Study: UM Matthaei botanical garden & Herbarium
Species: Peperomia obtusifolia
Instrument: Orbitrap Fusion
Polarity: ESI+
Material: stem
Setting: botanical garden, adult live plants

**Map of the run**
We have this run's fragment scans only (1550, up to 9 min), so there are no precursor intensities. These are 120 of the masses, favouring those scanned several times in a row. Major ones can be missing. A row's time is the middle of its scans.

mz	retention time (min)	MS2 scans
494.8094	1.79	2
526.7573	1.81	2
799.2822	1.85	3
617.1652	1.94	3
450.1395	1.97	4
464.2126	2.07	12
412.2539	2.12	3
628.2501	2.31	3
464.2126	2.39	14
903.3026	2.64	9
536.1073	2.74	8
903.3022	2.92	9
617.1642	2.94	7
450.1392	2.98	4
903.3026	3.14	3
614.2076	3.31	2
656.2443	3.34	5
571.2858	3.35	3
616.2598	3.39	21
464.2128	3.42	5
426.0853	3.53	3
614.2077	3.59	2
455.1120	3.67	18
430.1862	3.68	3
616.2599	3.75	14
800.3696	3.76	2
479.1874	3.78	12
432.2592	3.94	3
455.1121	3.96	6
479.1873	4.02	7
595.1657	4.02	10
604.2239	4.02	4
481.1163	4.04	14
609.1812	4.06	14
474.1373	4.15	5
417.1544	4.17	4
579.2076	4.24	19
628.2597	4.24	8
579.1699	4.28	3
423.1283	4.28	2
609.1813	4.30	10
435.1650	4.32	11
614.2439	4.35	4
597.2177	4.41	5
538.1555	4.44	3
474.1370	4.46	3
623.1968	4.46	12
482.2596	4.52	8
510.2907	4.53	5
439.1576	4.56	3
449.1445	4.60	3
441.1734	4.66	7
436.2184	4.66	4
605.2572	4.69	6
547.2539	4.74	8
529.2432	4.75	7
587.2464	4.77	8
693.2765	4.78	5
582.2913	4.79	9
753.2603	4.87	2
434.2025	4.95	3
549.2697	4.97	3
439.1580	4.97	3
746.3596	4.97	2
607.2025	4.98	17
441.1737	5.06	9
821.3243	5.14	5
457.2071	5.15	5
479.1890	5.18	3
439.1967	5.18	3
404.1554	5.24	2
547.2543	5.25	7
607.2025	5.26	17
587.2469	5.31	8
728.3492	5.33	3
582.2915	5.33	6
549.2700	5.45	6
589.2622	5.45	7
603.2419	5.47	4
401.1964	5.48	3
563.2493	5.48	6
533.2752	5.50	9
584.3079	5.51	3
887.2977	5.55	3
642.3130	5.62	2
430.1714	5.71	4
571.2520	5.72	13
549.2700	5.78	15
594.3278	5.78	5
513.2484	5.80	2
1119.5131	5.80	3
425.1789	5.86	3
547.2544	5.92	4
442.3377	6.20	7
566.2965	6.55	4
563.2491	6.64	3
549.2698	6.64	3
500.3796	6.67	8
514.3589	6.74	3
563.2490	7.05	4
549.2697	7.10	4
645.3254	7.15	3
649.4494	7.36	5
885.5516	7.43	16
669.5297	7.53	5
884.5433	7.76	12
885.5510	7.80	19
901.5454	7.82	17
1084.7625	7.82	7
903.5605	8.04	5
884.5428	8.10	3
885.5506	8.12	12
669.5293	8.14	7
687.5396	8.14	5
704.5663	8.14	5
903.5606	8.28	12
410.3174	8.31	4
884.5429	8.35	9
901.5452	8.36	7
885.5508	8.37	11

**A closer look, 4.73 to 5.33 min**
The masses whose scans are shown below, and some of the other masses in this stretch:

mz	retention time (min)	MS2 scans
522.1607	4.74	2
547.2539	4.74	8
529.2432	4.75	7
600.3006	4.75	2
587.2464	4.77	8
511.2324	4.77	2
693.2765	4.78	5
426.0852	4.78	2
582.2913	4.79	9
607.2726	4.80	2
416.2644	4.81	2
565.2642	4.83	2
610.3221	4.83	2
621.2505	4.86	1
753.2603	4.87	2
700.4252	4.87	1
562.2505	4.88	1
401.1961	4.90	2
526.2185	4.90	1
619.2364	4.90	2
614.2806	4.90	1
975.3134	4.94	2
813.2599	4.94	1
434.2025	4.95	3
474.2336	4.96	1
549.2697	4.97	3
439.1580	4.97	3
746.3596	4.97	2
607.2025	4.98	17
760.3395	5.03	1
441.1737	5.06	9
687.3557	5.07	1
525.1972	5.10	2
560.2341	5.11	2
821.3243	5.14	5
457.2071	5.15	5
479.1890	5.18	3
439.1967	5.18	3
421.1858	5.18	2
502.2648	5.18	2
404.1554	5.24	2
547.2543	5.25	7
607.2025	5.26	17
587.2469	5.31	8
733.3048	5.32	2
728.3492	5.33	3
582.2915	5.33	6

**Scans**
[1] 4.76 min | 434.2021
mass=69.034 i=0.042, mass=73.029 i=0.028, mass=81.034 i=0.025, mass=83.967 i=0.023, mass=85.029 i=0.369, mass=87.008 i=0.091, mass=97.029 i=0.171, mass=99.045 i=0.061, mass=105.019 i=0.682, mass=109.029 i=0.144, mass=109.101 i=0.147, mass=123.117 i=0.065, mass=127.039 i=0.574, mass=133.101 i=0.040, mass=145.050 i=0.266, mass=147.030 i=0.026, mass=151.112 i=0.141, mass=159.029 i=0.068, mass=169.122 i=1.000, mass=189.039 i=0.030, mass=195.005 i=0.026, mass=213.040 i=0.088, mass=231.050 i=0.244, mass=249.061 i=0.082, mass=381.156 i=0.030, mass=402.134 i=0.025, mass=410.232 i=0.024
Likely formula C19H28O10 ([M+NH4]+, ion C19H32NO10+). (p = 0.95). Class: Prenol lipids.
Peaks: 249.061 = C9H13O8+; 231.050 = C9H11O7+; 213.040 = C9H9O6+; 169.122 = C10H17O2+; 159.029 = C6H7O5+; 151.112 = C10H15O+; 145.050 = C6H9O4+; 127.039 = C6H7O3+; 123.117 = C9H15+; 109.101 = C8H13+; 109.029 = C6H5O2+; 105.019 = C3H5O4+; 99.045 = C5H7O2+; 97.029 = C5H5O2+; 87.008 = C3H3O3+; 85.029 = C4H5O2+; 69.034 = C4H5O+

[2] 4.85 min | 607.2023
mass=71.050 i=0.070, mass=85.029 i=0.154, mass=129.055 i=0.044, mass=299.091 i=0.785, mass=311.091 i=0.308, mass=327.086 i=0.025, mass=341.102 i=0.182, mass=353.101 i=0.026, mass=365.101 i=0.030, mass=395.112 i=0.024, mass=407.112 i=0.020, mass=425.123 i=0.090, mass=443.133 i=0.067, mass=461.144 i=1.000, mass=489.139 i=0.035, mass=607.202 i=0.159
[M+H]+ of C29H34O14; probably embinin, COc1ccc(-c2cc(=O)c3c(O)c(C4OC(CO)C(O)C(O)C4OC4OC(C)C(O)C(O)C4O)c(OC)cc3o2)cc1 or a near isomer. (p = 0.80).
Peaks: 607.202 = C29H35O14+ (precursor); 461.144 = C23H25O10+; 443.133 = C23H23O9+; 425.123 = C23H21O8+; 341.102 = C19H17O6+; 311.091 = C18H15O5+; 299.091 = C17H15O5+; 129.055 = C6H9O3+; 85.029 = C4H5O2+; 71.050 = C4H7O+

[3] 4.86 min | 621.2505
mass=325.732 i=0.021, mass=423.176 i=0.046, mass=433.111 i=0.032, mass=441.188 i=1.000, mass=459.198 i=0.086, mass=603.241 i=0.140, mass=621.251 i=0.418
Ion formula probably C29H42NaO13+. (p = 0.85).
Peaks: 621.251 = C29H42NaO13+ (precursor); 603.241 = C29H40NaO12+ loss of H2O; 459.198 = C23H32NaO8+; 441.188 = C23H30NaO7+; 423.176 = C23H28NaO6+

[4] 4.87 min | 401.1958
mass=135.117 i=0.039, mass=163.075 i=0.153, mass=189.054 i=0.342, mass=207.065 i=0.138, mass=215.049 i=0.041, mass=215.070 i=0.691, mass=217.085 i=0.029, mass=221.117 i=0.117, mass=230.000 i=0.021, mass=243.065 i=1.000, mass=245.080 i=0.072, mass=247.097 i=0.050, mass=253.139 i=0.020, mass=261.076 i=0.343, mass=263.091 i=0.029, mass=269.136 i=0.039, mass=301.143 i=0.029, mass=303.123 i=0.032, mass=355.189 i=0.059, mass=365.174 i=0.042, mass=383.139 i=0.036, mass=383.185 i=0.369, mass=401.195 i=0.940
The ion is C23H29O6+. (p = 1.00).
Peaks: 401.195 = C23H29O6+ (precursor); 383.185 = C23H27O5+ loss of H2O; 365.174 = C23H25O4+ loss of 2 H2O; 261.076 = C14H13O5+; 247.097 = C14H15O4+; 245.080 = C14H13O4+; 243.065 = C14H11O4+; 221.117 = C13H17O3+; 215.070 = C13H11O3+; 207.065 = C11H11O4+; 189.054 = C11H9O3+; 163.075 = C10H11O2+

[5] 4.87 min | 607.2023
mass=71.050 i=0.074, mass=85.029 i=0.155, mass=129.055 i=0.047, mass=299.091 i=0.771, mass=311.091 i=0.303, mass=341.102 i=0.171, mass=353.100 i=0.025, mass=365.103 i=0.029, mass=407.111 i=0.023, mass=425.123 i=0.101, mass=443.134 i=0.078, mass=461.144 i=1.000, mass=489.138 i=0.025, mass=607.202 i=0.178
[M+H]+ of C29H34O14; probably embinin, COc1ccc(-c2cc(=O)c3c(O)c(C4OC(CO)C(O)C(O)C4OC4OC(C)C(O)C(O)C4O)c(OC)cc3o2)cc1 or a near isomer. (p = 0.80).
Peaks: 607.202 = C29H35O14+ (precursor); 461.144 = C23H25O10+; 443.134 = C23H23O9+; 425.123 = C23H21O8+; 341.102 = C19H17O6+; 311.091 = C18H15O5+; 299.091 = C17H15O5+; 129.055 = C6H9O3+; 85.029 = C4H5O2+; 71.050 = C4H7O+

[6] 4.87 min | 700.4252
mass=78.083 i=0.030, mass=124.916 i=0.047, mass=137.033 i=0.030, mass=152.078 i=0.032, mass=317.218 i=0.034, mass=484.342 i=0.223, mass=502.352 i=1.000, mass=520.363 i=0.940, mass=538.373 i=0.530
Ion formula probably C36H62NO12+. Another ion of the same compound would help confirm this. (p = 0.60).
Peaks: 538.373 = C30H52NO7+; 520.363 = C30H50NO6+; 502.352 = C30H48NO5+; 484.342 = C27H48O7+•

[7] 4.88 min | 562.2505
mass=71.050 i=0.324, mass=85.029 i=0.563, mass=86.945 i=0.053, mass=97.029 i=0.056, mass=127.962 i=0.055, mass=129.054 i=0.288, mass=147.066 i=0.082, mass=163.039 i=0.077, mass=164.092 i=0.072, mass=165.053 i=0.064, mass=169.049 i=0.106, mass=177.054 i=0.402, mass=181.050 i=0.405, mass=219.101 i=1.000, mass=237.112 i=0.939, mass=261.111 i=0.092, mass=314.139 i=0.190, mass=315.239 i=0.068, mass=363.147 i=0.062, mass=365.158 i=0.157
Ion formula probably C25H40NO13+. (p = 0.81).
Peaks: 261.111 = C15H17O4+; 237.112 = C13H17O4+; 219.101 = C13H15O3+; 181.050 = C9H9O4+; 177.054 = C10H9O3+; 169.049 = C8H9O4+; 164.092 = C6H14NO4+; 163.039 = C9H7O3+; 147.066 = C6H11O4+; 129.054 = C6H9O3+; 97.029 = C5H5O2+; 85.029 = C4H5O2+; 71.050 = C4H7O+

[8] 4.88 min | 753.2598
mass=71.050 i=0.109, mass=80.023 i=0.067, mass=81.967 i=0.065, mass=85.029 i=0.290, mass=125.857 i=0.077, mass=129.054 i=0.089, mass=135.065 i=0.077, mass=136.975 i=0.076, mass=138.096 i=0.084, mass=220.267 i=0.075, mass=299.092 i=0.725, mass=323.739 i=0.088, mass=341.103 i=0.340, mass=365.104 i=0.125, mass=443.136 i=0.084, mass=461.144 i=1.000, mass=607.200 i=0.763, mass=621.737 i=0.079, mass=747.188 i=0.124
Likely formula C35H44O18 ([M+H]+, ion C35H45O18+). (p = 0.96).
Peaks: 607.200 = C29H35O14+; 461.144 = C23H25O10+; 443.136 = C23H23O9+; 365.104 = C21H17O6+; 341.103 = C19H17O6+; 299.092 = C17H15O5+; 135.065 = C5H11O4+; 129.054 = C6H9O3+; 85.029 = C4H5O2+; 71.050 = C4H7O+

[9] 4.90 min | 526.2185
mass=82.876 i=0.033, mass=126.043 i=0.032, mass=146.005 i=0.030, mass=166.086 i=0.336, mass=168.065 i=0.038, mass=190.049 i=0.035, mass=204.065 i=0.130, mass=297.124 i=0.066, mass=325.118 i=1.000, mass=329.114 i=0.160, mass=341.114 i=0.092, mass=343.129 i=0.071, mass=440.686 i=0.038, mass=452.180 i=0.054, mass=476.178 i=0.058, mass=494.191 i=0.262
Likely formula C27H31N3O8 ([M+H]+, ion C27H32N3O8+). (p = 0.85). Class: Tetrapyrroles and derivatives.
Peaks: 494.191 = C26H28N3O7+ loss of CH4O; 452.180 = C24H26N3O6+ loss of C3H6O2; 343.129 = C18H19N2O5+; 341.114 = C18H17N2O5+; 329.114 = C17H17N2O5+; 325.118 = C18H17N2O4+; 297.124 = C17H17N2O3+; 204.065 = C11H10NO3+; 166.086 = C9H12NO2+

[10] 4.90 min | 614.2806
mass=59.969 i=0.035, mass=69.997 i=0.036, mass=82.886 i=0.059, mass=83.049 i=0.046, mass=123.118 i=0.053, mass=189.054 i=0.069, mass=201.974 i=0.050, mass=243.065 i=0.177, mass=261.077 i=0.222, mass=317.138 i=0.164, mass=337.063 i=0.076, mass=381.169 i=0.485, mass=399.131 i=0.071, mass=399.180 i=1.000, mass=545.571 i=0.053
Ion formula probably C29H44NO13+. Much of the strong signal is not assigned to this ion.

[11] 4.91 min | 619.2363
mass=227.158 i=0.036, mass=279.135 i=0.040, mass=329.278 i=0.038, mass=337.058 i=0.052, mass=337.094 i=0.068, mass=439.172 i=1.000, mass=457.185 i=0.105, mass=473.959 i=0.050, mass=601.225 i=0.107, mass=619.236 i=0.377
The ion is C29H40NaO13+. (p = 0.99).
Peaks: 619.236 = C29H40NaO13+ (precursor); 601.225 = C29H38NaO12+ loss of H2O; 457.185 = C23H30NaO8+; 439.172 = C23H28NaO7+

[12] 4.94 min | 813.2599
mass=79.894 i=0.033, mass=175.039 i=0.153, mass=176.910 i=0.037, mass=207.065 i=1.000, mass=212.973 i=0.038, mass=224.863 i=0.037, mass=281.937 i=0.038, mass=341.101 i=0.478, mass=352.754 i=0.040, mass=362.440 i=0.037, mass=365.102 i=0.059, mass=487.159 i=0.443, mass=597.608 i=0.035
Likely formula C40H44O18 ([M+H]+, ion C40H45O18+). (p = 0.98).
Peaks: 487.159 = C25H27O10+; 365.102 = C21H17O6+; 341.101 = C19H17O6+; 207.065 = C11H11O4+; 175.039 = C10H7O3+

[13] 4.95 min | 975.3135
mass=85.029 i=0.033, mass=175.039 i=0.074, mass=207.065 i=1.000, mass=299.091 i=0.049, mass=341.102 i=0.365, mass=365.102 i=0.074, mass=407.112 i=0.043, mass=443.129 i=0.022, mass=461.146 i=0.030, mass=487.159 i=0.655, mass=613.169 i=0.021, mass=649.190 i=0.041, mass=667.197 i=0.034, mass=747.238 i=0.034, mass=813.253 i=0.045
Likely formula C46H54O23 ([M+H]+, ion C46H55O23+). (p = 0.92). Class: Flavonoids.
Peaks: 649.190 = C34H33O13+; 487.159 = C25H27O10+; 407.112 = C23H19O7+; 365.102 = C21H17O6+; 341.102 = C19H17O6+; 299.091 = C17H15O5+; 207.065 = C11H11O4+; 175.039 = C10H7O3+

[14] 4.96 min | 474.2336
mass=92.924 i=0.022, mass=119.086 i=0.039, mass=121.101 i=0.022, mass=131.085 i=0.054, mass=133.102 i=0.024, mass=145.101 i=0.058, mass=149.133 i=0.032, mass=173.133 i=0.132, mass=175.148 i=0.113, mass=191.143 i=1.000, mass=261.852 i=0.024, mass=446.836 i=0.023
Likely formula C22H32O10 ([M+NH4]+, ion C22H36NO10+). This scan alone may not settle the call. (p = 0.88).
Peaks: 191.143 = C13H19O+; 175.148 = C13H19+; 173.133 = C13H17+; 145.101 = C11H13+; 131.085 = C10H11+

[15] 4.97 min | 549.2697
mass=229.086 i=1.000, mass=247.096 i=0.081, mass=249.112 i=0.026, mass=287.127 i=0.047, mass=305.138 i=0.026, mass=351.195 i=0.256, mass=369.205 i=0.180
The ion is C29H41O10+. (p = 0.94).
Peaks: 369.205 = C23H29O4+; 351.195 = C23H27O3+; 287.127 = C17H19O4+; 247.096 = C14H15O4+; 229.086 = C14H13O3+

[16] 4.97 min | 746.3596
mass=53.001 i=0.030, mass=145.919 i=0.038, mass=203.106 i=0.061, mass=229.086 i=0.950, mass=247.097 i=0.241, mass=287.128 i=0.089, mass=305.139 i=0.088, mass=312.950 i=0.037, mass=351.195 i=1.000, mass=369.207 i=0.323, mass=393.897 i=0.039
Ion formula probably C35H56NO16+. (p = 0.57).
Peaks: 369.207 = C23H29O4+; 351.195 = C23H27O3+; 305.139 = C17H21O5+; 287.128 = C17H19O4+; 247.097 = C14H15O4+; 229.086 = C14H13O3+; 203.106 = C13H15O2+

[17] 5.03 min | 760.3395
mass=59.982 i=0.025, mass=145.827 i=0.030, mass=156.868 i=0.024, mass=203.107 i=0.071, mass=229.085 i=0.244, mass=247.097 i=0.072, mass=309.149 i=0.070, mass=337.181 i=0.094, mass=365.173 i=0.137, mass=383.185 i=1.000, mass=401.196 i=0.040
Ion formula probably C35H54NO17+. (p = 0.52).
Peaks: 383.185 = C23H27O5+; 365.173 = C23H25O4+; 337.181 = C22H25O3+; 309.149 = C20H21O3+; 247.097 = C14H15O4+; 229.085 = C14H13O3+; 203.107 = C13H15O2+

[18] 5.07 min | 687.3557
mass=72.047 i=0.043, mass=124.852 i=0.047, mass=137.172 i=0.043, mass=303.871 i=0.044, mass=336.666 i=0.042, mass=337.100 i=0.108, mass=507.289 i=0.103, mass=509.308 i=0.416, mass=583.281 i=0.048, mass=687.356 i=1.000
Ion formula probably C42H47N4O5+. This scan alone may not settle the call. (p = 0.66).
Peaks: 687.356 = C42H47N4O5+ (precursor); 583.281 = C38H37N3O3+•; 507.289 = C35H39O3+

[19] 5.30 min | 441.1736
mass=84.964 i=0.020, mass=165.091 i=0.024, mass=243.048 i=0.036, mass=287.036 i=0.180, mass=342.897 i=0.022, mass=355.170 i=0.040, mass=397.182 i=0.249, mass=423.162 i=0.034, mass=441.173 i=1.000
Likely formula C19H30O10 ([M+Na]+, ion C19H30NaO10+). (p = 0.94).
Peaks: 441.173 = C19H30NaO10+ (precursor); 423.162 = C19H28NaO9+ loss of H2O; 397.182 = C18H30NaO8+ loss of CO2; 287.036 = C9H12NaO9+; 243.048 = C8H12NaO7+; 165.091 = C10H13O2+
Ranked candidates for C19H30O10 [M+Na]+: 12% CC(C)C1=CC(OC2OC(COC(=O)CC(=O)O)C(O)C(O)C2O)C(C)(O)CC1; 8% C=CC(C)(O)CCC=C(C)COC1OC(COC(=O)CC(=O)O)C(O)C(O)C1O (in silico); 80% not listed

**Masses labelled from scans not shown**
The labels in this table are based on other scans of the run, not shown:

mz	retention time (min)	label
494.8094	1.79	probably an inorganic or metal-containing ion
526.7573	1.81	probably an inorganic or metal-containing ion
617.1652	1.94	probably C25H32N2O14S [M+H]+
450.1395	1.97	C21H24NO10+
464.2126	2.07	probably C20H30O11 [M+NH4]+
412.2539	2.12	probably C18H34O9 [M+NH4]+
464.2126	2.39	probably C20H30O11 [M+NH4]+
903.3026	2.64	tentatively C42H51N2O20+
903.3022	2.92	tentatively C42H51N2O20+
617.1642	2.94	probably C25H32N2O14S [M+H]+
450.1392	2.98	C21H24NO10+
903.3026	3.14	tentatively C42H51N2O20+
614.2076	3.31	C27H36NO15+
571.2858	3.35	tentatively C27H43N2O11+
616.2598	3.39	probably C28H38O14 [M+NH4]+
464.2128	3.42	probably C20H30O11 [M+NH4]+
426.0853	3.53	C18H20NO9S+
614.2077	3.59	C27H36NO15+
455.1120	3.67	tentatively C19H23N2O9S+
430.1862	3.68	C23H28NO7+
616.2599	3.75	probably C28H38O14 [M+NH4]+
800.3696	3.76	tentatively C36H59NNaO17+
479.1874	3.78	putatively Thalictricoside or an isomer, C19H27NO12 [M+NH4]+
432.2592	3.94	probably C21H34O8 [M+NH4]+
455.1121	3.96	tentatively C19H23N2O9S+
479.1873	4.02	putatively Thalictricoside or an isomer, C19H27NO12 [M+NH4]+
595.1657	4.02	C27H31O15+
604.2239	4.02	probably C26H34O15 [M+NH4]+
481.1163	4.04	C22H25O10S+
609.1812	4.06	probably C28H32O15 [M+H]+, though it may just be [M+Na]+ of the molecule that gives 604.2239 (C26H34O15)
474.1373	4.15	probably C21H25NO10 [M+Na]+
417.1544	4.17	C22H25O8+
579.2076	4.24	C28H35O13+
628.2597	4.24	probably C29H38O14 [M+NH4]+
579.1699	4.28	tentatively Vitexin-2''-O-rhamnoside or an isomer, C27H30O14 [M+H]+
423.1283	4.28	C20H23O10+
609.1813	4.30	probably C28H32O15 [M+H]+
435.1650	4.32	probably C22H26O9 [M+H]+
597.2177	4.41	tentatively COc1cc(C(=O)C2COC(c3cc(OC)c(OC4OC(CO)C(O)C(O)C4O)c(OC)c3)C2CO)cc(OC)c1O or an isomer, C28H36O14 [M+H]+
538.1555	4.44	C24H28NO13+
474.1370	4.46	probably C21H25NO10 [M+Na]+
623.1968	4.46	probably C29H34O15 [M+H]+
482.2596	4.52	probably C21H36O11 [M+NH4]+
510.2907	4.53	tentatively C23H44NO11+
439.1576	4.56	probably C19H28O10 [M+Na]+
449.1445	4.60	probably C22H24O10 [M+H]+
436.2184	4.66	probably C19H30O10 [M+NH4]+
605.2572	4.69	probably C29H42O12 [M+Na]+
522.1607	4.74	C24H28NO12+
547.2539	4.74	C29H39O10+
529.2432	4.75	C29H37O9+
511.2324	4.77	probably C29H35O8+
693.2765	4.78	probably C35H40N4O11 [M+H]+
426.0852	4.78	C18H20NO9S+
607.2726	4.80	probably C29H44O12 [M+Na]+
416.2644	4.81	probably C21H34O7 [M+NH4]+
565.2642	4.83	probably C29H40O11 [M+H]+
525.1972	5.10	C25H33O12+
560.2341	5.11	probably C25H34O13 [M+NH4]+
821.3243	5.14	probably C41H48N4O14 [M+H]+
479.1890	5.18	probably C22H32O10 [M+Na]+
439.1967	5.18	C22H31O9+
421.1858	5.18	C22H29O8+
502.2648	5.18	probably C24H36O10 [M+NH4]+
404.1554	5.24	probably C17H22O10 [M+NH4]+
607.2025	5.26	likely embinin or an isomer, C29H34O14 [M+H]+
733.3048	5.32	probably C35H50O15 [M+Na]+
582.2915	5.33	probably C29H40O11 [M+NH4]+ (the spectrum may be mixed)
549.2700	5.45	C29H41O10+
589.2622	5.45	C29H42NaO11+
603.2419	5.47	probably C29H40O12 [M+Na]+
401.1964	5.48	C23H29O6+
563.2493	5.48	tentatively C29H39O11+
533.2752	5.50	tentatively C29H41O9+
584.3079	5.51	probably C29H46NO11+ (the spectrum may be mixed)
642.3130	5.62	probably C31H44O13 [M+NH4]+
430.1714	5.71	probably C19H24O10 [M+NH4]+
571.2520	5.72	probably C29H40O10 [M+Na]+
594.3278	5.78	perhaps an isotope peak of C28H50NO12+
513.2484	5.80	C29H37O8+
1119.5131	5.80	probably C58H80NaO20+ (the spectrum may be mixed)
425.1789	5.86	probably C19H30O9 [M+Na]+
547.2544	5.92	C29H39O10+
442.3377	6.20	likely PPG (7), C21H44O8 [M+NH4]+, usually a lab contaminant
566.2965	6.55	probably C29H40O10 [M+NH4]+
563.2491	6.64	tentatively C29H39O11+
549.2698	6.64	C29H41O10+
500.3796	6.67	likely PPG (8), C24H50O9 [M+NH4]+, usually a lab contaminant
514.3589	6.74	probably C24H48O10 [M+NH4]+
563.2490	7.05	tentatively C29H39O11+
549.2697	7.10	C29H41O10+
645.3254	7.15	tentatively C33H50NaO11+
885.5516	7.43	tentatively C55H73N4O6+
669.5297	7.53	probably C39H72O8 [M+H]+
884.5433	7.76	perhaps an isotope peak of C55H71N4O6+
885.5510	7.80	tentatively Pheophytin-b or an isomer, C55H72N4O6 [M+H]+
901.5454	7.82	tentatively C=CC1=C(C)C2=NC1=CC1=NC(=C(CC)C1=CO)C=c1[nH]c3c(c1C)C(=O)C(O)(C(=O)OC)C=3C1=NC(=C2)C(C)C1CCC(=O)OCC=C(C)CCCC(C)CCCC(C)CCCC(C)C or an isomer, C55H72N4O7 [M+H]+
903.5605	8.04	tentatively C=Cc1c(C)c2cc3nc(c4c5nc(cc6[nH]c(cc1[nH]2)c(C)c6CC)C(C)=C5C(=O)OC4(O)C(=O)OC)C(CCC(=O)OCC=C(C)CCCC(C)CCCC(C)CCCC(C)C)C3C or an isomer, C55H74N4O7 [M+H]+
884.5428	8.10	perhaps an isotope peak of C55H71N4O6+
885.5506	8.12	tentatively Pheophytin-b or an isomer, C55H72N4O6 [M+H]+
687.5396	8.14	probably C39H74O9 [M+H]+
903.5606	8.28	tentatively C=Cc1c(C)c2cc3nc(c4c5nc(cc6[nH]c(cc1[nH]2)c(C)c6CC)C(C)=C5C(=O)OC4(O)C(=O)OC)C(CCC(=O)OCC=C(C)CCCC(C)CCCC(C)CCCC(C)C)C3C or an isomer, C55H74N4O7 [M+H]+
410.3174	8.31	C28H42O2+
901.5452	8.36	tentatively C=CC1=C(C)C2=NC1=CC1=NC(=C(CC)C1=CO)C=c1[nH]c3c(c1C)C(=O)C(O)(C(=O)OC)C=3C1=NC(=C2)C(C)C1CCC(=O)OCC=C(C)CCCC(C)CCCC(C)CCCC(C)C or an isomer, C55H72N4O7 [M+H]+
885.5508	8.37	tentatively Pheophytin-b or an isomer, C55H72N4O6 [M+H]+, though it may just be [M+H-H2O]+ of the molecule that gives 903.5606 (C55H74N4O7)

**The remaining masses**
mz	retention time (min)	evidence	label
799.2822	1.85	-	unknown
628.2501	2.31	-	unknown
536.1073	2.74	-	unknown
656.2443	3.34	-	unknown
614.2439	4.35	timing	probably [M+NH4]+ of the molecule that gives 597.2177 (C28H36O14)
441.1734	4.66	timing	probably [M+Na]+ of the molecule that gives 436.2184 (C19H30O10)
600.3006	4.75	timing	probably [M+NH4]+ of the molecule that gives 605.2572 (C29H42O12)
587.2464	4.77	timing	probably [M+Na]+ of the molecule that gives 565.2642 (C29H40O11)
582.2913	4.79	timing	probably [M+NH4]+ of the molecule that gives 565.2642 (C29H40O11)
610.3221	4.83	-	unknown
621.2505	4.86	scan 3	tentatively C29H42NaO13+
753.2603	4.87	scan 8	probably C35H44O18 [M+H]+
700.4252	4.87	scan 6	tentatively C36H62NO12+
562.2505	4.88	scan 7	tentatively C25H40NO13+
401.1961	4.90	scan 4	C23H29O6+
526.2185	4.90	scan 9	probably C27H31N3O8 [M+H]+
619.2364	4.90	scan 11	C29H40NaO13+
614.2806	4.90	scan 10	tentatively C29H44NO13+ (the spectrum may be mixed)
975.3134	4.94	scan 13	probably C46H54O23 [M+H]+
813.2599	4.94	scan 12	probably C40H44O18 [M+H]+
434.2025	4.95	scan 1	probably C19H28O10 [M+NH4]+
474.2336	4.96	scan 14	probably C22H32O10 [M+NH4]+
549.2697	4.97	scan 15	C29H41O10+
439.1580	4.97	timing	probably [M+Na]+ of the molecule that gives 434.2025 (C19H28O10)
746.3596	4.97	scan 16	tentatively C35H56NO16+
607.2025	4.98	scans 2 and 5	likely embinin or an isomer, C29H34O14 [M+H]+
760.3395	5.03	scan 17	tentatively C35H54NO17+
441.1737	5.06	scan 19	probably C19H30O10 [M+Na]+
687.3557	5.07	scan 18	tentatively C42H47N4O5+
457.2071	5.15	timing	probably [M+H]+ of the molecule that gives 479.1890 (C22H32O10)
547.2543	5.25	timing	probably [M+H-H2O]+ of the molecule that gives 582.2915 (C29H40O11)
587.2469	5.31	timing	probably [M+Na]+ of the molecule that gives 582.2915 (C29H40O11)
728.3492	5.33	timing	probably [M+NH4]+ of the molecule that gives 733.3048 (C35H50O15)
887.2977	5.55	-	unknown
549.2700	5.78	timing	probably [M+H]+ of the molecule that gives 571.2520 (C29H40O10)
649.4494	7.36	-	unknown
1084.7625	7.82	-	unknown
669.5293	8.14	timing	probably [M+H-H2O]+ of the molecule that gives 687.5396 (C39H74O9)
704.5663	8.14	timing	probably [M+NH4]+ of the molecule that gives 687.5396 (C39H74O9)
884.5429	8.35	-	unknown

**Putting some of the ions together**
- At 4.41 min, 2 masses probably come from one molecule, tentatively COc1cc(C(=O)C2COC(c3cc(OC)c(OC4OC(CO)C(O)C(O)C4O)c(OC)c3)C2CO)cc(OC)c1O or an isomer (C28H36O14): 597.2177 [M+H]+ and 614.2439 [M+NH4]+.
- At 4.66 min, 2 masses probably come from one molecule, C19H30O10: 436.2184 [M+NH4]+ and 441.1734 [M+Na]+.
- At 4.69 min, 2 masses probably come from one molecule, C29H42O12: 605.2572 [M+Na]+ and 600.3006 [M+NH4]+.
- At 4.83 min, 3 masses probably come from one molecule, C29H40O11: 565.2642 [M+H]+, 587.2464 [M+Na]+ and 582.2913 [M+NH4]+.
- At 4.95 min, 2 masses probably come from one molecule, C19H28O10: 434.2025 [M+NH4]+ and 439.1580 [M+Na]+.
- At 5.18 min, 2 masses probably come from one molecule, C22H32O10: 479.1890 [M+Na]+ and 457.2071 [M+H]+.
- At 5.32 min, 2 masses probably come from one molecule, C35H50O15: 733.3048 [M+Na]+ and 728.3492 [M+NH4]+.
- At 5.33 min, 3 masses probably come from one molecule, C29H40O11: 582.2915 [M+NH4]+, 587.2469 [M+Na]+ and 547.2543 [M+H-H2O]+.
- At 5.72 min, 2 masses probably come from one molecule, C29H40O10: 571.2520 [M+Na]+ and 549.2700 [M+H]+.
- At 8.14 min, 3 masses probably come from one molecule, C39H74O9: 687.5396 [M+H]+, 704.5663 [M+NH4]+ and 669.5293 [M+H-H2O]+.